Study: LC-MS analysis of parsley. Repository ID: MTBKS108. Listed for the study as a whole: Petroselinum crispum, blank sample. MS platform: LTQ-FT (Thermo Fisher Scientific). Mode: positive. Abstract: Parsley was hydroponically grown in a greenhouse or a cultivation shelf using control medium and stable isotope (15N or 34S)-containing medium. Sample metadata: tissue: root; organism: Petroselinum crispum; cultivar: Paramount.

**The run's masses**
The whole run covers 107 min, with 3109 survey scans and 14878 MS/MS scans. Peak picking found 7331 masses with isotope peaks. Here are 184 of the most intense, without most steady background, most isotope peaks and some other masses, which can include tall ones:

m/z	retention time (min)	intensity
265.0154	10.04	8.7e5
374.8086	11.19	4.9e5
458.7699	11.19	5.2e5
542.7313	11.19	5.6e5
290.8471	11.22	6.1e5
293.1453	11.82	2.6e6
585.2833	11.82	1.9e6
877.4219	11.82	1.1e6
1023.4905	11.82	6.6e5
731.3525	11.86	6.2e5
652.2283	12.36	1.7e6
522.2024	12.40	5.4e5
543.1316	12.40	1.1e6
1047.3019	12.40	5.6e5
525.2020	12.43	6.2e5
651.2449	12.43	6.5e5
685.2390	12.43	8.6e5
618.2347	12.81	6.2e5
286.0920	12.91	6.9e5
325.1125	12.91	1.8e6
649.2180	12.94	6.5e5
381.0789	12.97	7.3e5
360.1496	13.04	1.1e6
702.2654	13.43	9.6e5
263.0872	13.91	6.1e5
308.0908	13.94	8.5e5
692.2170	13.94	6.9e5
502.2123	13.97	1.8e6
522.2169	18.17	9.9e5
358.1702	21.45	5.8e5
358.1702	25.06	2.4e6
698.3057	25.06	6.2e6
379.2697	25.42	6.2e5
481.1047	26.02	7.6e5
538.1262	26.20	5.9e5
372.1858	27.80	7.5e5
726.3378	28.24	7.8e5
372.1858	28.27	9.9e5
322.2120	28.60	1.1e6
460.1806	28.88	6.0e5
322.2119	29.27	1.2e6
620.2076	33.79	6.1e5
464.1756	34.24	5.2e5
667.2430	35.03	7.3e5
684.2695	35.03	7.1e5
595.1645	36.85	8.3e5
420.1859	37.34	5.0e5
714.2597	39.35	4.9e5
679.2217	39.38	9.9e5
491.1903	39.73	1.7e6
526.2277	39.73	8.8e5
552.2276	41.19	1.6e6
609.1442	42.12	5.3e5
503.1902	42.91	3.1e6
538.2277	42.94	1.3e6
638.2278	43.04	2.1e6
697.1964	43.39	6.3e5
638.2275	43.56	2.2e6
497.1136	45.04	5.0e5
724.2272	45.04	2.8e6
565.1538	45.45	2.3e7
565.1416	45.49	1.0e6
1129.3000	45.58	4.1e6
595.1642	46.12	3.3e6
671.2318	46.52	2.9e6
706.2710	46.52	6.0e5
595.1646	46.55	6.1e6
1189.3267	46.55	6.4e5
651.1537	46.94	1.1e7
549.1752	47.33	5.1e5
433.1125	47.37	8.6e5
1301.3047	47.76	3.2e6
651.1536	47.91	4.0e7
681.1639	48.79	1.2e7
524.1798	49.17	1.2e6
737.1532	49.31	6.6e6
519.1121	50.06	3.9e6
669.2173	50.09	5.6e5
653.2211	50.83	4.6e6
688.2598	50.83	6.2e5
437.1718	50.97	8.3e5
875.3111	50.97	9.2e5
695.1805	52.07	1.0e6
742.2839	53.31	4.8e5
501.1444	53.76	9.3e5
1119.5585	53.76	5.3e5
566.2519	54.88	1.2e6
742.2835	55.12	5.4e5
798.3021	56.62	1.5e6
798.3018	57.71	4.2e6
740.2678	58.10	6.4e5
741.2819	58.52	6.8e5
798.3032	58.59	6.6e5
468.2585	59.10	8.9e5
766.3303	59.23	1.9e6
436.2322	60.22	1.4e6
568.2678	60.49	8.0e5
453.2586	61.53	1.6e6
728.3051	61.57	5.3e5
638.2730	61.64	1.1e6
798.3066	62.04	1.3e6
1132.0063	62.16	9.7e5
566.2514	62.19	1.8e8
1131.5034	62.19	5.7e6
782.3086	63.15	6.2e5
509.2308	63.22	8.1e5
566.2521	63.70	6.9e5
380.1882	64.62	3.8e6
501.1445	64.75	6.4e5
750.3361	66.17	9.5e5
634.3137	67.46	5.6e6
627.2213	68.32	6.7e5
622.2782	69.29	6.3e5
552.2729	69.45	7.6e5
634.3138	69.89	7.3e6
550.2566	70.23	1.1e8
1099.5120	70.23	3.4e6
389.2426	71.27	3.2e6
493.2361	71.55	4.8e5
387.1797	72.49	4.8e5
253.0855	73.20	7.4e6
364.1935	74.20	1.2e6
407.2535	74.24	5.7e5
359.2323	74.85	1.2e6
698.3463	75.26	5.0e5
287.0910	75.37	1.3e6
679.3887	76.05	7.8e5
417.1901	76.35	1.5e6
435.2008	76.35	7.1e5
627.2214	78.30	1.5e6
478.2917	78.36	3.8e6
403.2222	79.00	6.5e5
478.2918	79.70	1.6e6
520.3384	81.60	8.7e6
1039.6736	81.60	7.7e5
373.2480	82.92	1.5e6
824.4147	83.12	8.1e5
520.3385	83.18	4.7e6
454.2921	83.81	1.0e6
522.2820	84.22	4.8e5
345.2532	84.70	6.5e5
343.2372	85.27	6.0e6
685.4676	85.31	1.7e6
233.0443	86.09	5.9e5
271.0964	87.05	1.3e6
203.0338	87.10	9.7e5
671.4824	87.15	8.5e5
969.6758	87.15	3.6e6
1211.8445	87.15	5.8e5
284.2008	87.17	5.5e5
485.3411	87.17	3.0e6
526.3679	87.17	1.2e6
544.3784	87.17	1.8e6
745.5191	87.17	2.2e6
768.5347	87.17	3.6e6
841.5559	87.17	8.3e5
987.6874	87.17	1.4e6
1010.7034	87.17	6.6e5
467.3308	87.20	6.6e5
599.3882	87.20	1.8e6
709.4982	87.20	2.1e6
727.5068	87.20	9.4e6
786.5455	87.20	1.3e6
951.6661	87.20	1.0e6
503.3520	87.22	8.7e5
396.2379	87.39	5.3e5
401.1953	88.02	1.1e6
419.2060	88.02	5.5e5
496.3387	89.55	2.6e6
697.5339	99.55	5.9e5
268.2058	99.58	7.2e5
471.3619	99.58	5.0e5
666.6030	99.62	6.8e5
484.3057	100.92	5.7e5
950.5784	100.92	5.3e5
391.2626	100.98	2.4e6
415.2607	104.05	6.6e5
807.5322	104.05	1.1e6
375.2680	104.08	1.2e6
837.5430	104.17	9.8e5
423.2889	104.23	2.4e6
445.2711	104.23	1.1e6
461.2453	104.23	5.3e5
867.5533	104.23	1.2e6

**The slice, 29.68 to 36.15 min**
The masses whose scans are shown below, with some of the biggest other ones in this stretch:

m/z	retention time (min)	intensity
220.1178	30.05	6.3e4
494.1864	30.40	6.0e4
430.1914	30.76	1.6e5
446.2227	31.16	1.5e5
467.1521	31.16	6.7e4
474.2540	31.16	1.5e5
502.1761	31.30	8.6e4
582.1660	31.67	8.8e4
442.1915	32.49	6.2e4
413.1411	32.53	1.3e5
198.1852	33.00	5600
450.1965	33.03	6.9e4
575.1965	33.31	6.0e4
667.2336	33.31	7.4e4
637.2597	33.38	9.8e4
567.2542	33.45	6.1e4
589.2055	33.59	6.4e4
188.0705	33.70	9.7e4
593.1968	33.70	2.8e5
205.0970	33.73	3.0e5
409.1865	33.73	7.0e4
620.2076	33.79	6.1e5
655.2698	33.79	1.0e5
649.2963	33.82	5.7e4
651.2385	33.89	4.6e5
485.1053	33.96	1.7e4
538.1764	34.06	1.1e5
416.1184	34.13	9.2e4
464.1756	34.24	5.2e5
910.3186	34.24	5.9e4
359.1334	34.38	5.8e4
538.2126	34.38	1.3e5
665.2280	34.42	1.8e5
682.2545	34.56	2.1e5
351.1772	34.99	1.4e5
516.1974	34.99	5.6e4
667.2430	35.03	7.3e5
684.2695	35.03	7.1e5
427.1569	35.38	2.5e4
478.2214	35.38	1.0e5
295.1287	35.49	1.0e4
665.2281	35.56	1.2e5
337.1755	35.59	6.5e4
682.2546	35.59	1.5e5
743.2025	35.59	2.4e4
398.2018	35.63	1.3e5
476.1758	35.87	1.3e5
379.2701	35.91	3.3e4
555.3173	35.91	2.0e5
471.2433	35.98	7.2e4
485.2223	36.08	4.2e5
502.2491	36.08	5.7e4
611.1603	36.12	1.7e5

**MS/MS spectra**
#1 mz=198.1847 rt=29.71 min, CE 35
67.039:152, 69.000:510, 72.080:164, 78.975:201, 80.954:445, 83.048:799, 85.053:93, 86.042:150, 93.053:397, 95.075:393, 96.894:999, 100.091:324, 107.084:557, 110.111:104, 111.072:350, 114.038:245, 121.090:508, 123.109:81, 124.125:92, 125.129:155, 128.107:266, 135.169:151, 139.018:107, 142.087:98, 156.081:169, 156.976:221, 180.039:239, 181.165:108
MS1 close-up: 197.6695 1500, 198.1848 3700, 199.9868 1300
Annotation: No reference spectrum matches. No confident formula. Small ions: 72.080 C4H10N+.

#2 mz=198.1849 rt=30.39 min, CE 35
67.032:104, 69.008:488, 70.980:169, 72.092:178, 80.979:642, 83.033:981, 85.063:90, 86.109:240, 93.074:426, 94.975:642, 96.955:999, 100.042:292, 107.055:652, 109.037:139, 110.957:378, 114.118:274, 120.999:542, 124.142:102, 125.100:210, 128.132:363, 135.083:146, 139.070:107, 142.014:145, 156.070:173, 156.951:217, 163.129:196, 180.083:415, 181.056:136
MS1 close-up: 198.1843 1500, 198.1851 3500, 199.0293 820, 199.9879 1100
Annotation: Best ion formula, uncertain: C12H24NO+. Much of the strong signal is not assigned to this ion.

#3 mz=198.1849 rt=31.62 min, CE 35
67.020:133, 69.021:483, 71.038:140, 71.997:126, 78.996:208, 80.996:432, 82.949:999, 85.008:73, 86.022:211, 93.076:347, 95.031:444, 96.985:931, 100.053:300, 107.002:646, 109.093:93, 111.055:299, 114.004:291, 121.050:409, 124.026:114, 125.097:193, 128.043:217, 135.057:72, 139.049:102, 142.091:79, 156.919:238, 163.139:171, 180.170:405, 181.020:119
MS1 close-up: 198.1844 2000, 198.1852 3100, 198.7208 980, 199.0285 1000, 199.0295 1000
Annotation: Best ion formula, uncertain: C12H24NO+. Much of the strong signal is not assigned to this ion.

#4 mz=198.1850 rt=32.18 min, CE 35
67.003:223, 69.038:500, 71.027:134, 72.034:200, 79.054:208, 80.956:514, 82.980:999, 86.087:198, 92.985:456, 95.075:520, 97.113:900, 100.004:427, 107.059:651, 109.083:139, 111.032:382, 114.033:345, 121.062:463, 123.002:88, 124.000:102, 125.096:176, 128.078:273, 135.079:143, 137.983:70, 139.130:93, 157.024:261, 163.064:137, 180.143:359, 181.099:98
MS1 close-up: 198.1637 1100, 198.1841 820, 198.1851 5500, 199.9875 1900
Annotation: Best ion formula, uncertain: C12H24NO+. Much of the strong signal is not assigned to this ion.

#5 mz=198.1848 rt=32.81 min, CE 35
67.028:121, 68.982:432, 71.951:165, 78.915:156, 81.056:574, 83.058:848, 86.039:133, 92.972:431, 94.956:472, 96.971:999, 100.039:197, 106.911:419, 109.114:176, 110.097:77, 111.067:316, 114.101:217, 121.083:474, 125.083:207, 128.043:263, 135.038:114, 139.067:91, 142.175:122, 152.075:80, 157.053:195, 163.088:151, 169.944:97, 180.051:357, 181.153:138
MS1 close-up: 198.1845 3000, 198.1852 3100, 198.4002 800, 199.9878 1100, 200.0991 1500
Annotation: Best ion formula, uncertain: C12H24NO+. Much of the strong signal is not assigned to this ion. The spectrum may be mixed.

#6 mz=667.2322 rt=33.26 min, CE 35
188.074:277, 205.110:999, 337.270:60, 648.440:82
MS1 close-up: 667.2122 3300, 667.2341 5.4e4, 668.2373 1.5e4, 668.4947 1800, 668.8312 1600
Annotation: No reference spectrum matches. Formula candidates: C34H39N2O10S+, score 0.17.

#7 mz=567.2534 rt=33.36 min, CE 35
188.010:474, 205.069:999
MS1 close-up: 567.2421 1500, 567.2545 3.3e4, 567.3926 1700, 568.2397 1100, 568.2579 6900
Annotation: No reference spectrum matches. No confident formula.

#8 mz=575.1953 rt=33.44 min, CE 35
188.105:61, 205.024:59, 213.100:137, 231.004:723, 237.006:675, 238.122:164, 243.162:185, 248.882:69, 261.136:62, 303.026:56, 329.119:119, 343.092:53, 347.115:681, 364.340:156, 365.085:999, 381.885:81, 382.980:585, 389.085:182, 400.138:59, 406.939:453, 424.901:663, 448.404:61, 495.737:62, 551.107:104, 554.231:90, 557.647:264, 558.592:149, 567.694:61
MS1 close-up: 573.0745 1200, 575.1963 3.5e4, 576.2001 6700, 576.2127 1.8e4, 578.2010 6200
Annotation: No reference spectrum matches. Formula candidates: C19H36N4O14P+, score 0.16.

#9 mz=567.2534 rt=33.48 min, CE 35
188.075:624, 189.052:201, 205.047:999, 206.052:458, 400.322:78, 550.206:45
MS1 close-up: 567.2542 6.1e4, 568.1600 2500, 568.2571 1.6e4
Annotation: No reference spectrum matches. No confident formula.

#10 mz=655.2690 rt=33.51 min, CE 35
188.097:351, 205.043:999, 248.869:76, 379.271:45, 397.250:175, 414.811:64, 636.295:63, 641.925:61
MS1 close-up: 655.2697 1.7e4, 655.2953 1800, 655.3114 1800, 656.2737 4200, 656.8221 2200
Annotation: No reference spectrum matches. Formula candidates: C22H47N4O16S+, score 0.20.

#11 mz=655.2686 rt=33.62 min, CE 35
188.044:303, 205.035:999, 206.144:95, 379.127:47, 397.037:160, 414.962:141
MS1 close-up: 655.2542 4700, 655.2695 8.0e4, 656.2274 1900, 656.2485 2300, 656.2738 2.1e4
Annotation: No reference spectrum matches. Formula candidates: C26H49N4O9P2S+, score 0.33.

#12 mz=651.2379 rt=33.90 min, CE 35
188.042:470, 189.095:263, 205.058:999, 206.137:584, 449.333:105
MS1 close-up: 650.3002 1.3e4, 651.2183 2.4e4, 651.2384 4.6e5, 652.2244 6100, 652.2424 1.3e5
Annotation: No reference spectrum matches. Formula candidates: C26H45N4O9P2S+, score 0.30.

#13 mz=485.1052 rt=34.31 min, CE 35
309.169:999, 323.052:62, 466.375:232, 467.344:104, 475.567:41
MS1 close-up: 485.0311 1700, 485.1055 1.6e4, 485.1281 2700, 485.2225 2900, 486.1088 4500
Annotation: Best ion formula, uncertain: C22H22NaO11+. Much of the strong signal is not assigned to this ion.

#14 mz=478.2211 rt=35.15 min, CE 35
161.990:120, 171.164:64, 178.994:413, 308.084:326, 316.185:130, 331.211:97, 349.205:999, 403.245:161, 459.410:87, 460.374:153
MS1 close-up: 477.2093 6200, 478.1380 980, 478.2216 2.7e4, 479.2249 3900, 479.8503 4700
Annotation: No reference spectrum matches. Formula candidates: C20H36N3O8S+, score 0.14.

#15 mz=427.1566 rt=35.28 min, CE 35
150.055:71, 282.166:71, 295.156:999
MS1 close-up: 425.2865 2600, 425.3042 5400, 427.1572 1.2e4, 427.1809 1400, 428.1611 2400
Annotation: Best ion formula, uncertain: C18H28NaO10+. This scan alone may not settle the call.

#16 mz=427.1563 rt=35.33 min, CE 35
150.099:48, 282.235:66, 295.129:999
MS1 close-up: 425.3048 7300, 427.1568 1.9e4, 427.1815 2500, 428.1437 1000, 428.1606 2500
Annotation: Best ion formula, uncertain: C18H28NaO10+. This scan alone may not settle the call.

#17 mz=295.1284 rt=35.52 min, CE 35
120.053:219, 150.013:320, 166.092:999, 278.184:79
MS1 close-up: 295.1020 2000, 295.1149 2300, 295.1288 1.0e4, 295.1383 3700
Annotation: Best ion formula, uncertain: C14H19N2O5+. Much of the strong signal is not assigned to this ion.

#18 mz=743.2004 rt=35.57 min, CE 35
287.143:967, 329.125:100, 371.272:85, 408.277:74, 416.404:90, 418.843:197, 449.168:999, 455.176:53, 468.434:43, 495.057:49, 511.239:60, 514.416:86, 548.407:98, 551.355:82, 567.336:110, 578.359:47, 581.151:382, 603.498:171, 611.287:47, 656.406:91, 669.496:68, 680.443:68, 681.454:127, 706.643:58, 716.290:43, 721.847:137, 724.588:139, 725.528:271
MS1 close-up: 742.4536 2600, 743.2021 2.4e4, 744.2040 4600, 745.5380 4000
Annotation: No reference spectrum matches. Formula candidates: C26H40N4O19P+, score 0.10.

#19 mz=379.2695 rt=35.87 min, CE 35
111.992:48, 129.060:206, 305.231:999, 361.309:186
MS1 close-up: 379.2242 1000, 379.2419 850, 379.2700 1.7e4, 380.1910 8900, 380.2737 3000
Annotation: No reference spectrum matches. Formula candidates: C19H39O7+, score 0.42.

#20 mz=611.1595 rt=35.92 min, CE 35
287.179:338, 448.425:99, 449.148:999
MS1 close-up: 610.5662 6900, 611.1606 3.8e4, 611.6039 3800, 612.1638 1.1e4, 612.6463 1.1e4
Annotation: Best ion formula, uncertain: C27H31O16+. This scan alone may not settle the call.

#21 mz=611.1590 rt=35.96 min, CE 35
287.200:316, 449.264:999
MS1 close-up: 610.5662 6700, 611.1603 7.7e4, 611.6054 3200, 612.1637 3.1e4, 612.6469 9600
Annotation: The ion is C27H31O16+. This scan alone may not settle the call. Much of the strong signal is not assigned to this ion.

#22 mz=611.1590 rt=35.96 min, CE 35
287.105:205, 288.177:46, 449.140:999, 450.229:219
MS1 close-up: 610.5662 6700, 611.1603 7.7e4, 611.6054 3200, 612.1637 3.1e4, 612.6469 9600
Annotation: The ion is C27H31O16+. This scan alone may not settle the call. Much of the strong signal is not assigned to this ion.

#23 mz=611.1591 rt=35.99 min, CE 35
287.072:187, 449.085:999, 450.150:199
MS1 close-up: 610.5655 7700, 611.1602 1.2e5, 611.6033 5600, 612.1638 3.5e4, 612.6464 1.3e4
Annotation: The ion is C27H31O16+. This scan alone may not settle the call. (p = 0.95).
Peak assignments: 449.085 C24H17O9+

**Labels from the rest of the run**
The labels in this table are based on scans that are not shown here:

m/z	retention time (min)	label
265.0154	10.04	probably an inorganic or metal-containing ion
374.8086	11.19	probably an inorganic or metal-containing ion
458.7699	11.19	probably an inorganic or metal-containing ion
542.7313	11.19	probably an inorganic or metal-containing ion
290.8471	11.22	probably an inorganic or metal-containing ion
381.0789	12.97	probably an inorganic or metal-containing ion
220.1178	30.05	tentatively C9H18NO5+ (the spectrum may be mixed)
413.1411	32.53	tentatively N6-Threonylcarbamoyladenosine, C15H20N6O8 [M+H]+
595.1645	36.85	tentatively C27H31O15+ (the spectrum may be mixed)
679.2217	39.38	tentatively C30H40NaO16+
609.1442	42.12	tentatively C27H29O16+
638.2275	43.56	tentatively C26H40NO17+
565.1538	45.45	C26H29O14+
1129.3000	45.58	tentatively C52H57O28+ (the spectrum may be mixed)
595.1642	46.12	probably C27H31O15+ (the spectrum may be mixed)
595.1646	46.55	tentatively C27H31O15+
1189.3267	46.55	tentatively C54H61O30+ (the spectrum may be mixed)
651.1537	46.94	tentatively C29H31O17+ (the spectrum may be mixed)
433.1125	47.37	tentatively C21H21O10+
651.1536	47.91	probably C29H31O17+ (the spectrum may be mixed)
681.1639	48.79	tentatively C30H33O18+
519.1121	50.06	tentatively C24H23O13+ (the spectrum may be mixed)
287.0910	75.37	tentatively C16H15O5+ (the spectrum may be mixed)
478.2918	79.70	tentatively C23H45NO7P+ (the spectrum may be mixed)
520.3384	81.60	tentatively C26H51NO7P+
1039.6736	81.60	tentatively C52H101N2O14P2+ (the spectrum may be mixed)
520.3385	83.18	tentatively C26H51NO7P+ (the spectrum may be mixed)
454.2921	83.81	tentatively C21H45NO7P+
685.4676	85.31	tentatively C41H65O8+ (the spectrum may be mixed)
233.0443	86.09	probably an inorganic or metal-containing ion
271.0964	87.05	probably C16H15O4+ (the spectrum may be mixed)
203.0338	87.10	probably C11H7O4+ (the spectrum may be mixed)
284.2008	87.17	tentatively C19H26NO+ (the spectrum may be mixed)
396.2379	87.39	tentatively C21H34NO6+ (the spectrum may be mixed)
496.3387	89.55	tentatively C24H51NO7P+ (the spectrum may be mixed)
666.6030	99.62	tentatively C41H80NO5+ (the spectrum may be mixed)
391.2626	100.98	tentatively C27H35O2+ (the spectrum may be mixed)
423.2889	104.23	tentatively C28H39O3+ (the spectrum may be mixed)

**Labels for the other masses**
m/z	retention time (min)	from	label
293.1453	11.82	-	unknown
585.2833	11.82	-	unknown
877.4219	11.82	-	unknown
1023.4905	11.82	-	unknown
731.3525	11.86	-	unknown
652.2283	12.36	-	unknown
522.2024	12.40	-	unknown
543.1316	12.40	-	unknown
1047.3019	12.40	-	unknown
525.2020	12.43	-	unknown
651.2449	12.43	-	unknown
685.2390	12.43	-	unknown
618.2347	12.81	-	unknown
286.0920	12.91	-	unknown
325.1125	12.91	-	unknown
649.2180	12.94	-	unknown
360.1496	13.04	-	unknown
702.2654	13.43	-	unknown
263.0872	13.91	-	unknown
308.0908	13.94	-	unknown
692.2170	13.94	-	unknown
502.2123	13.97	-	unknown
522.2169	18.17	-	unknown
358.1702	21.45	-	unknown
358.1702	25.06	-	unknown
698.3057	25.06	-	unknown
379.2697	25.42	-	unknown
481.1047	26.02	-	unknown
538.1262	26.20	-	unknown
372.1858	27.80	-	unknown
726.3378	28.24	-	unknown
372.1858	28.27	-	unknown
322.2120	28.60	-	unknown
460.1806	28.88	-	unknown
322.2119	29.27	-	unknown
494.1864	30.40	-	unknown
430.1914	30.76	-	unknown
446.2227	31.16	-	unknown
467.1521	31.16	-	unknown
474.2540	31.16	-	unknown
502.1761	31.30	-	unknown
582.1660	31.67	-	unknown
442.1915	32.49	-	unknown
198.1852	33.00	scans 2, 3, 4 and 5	tentatively C12H24NO+ (the spectrum may be mixed)
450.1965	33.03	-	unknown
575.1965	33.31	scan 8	unknown
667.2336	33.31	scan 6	unknown
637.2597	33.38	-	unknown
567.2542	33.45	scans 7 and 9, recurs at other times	unknown (perhaps background, or a peak's tail)
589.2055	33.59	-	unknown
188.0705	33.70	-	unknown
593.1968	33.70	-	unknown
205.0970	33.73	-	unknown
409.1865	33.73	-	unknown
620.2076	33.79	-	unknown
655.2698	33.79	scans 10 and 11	unknown
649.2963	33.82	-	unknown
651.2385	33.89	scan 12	unknown
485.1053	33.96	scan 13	tentatively C22H22NaO11+ (the spectrum may be mixed)
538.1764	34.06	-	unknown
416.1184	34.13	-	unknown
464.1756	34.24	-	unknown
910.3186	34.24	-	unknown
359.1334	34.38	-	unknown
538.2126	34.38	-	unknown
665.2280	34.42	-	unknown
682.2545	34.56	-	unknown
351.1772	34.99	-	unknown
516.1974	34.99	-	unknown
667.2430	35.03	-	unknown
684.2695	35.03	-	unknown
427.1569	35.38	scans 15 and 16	tentatively C18H28NaO10+
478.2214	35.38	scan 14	unknown
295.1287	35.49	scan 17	tentatively C14H19N2O5+ (the spectrum may be mixed)
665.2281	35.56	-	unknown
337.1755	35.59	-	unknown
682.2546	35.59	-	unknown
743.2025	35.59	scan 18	unknown
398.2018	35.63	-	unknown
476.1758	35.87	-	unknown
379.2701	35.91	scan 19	unknown
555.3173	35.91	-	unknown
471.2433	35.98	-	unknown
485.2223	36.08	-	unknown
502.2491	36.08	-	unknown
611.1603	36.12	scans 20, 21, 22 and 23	tentatively C27H31O16+
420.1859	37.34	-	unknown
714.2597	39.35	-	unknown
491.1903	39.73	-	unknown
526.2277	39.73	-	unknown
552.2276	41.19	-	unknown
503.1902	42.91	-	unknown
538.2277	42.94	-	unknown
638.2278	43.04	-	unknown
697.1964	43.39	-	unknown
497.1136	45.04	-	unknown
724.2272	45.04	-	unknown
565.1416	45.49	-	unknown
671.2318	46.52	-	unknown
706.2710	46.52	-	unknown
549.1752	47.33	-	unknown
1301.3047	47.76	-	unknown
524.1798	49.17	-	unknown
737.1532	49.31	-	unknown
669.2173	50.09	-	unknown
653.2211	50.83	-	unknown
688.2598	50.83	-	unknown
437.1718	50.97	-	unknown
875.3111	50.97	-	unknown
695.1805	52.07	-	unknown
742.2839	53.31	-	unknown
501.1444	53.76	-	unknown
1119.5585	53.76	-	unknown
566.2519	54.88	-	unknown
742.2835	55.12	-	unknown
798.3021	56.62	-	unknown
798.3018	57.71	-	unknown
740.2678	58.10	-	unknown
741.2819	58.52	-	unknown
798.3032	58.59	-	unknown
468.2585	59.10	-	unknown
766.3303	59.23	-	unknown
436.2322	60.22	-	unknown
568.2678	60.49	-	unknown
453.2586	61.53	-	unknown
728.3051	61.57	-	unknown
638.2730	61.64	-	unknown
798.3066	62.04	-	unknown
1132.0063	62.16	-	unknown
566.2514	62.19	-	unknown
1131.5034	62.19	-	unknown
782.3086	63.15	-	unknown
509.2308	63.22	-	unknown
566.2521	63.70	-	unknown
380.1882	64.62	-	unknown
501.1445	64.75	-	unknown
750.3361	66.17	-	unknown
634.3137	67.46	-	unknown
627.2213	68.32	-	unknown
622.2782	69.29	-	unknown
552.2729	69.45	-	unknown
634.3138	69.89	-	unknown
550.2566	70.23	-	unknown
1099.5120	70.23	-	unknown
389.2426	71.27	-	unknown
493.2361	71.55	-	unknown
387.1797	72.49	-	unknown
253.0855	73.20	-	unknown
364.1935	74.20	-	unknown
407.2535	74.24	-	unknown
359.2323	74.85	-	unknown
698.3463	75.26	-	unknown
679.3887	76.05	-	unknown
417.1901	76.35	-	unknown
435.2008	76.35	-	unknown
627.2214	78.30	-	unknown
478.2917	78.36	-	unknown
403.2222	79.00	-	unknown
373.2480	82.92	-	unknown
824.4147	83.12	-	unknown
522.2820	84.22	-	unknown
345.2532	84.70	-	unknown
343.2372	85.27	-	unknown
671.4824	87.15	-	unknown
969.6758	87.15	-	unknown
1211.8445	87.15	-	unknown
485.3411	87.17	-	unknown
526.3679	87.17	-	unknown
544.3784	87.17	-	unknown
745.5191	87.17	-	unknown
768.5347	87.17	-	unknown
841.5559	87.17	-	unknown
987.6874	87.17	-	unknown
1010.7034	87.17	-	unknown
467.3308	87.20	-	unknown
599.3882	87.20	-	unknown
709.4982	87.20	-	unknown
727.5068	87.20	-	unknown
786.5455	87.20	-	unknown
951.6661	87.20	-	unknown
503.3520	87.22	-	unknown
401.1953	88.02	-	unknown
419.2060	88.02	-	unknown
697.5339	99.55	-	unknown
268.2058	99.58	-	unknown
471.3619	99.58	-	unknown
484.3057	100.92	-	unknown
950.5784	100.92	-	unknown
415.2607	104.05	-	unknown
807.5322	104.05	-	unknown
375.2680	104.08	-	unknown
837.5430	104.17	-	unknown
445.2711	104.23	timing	probably [M+Na]+ of the molecule that gives 423.2889 (tentatively C28H38O3)
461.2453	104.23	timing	probably [M+K]+ of the molecule that gives 423.2889 (tentatively C28H38O3)
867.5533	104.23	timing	probably [2M+Na]+ of the molecule that gives 423.2889 (tentatively C28H38O3)

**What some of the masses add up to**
- At 104.23 min, 4 masses probably come from one molecule, C28H38O3: 423.2889 [M+H]+, 445.2711 [M+Na]+, 461.2453 [M+K]+ and 867.5533 [2M+Na]+.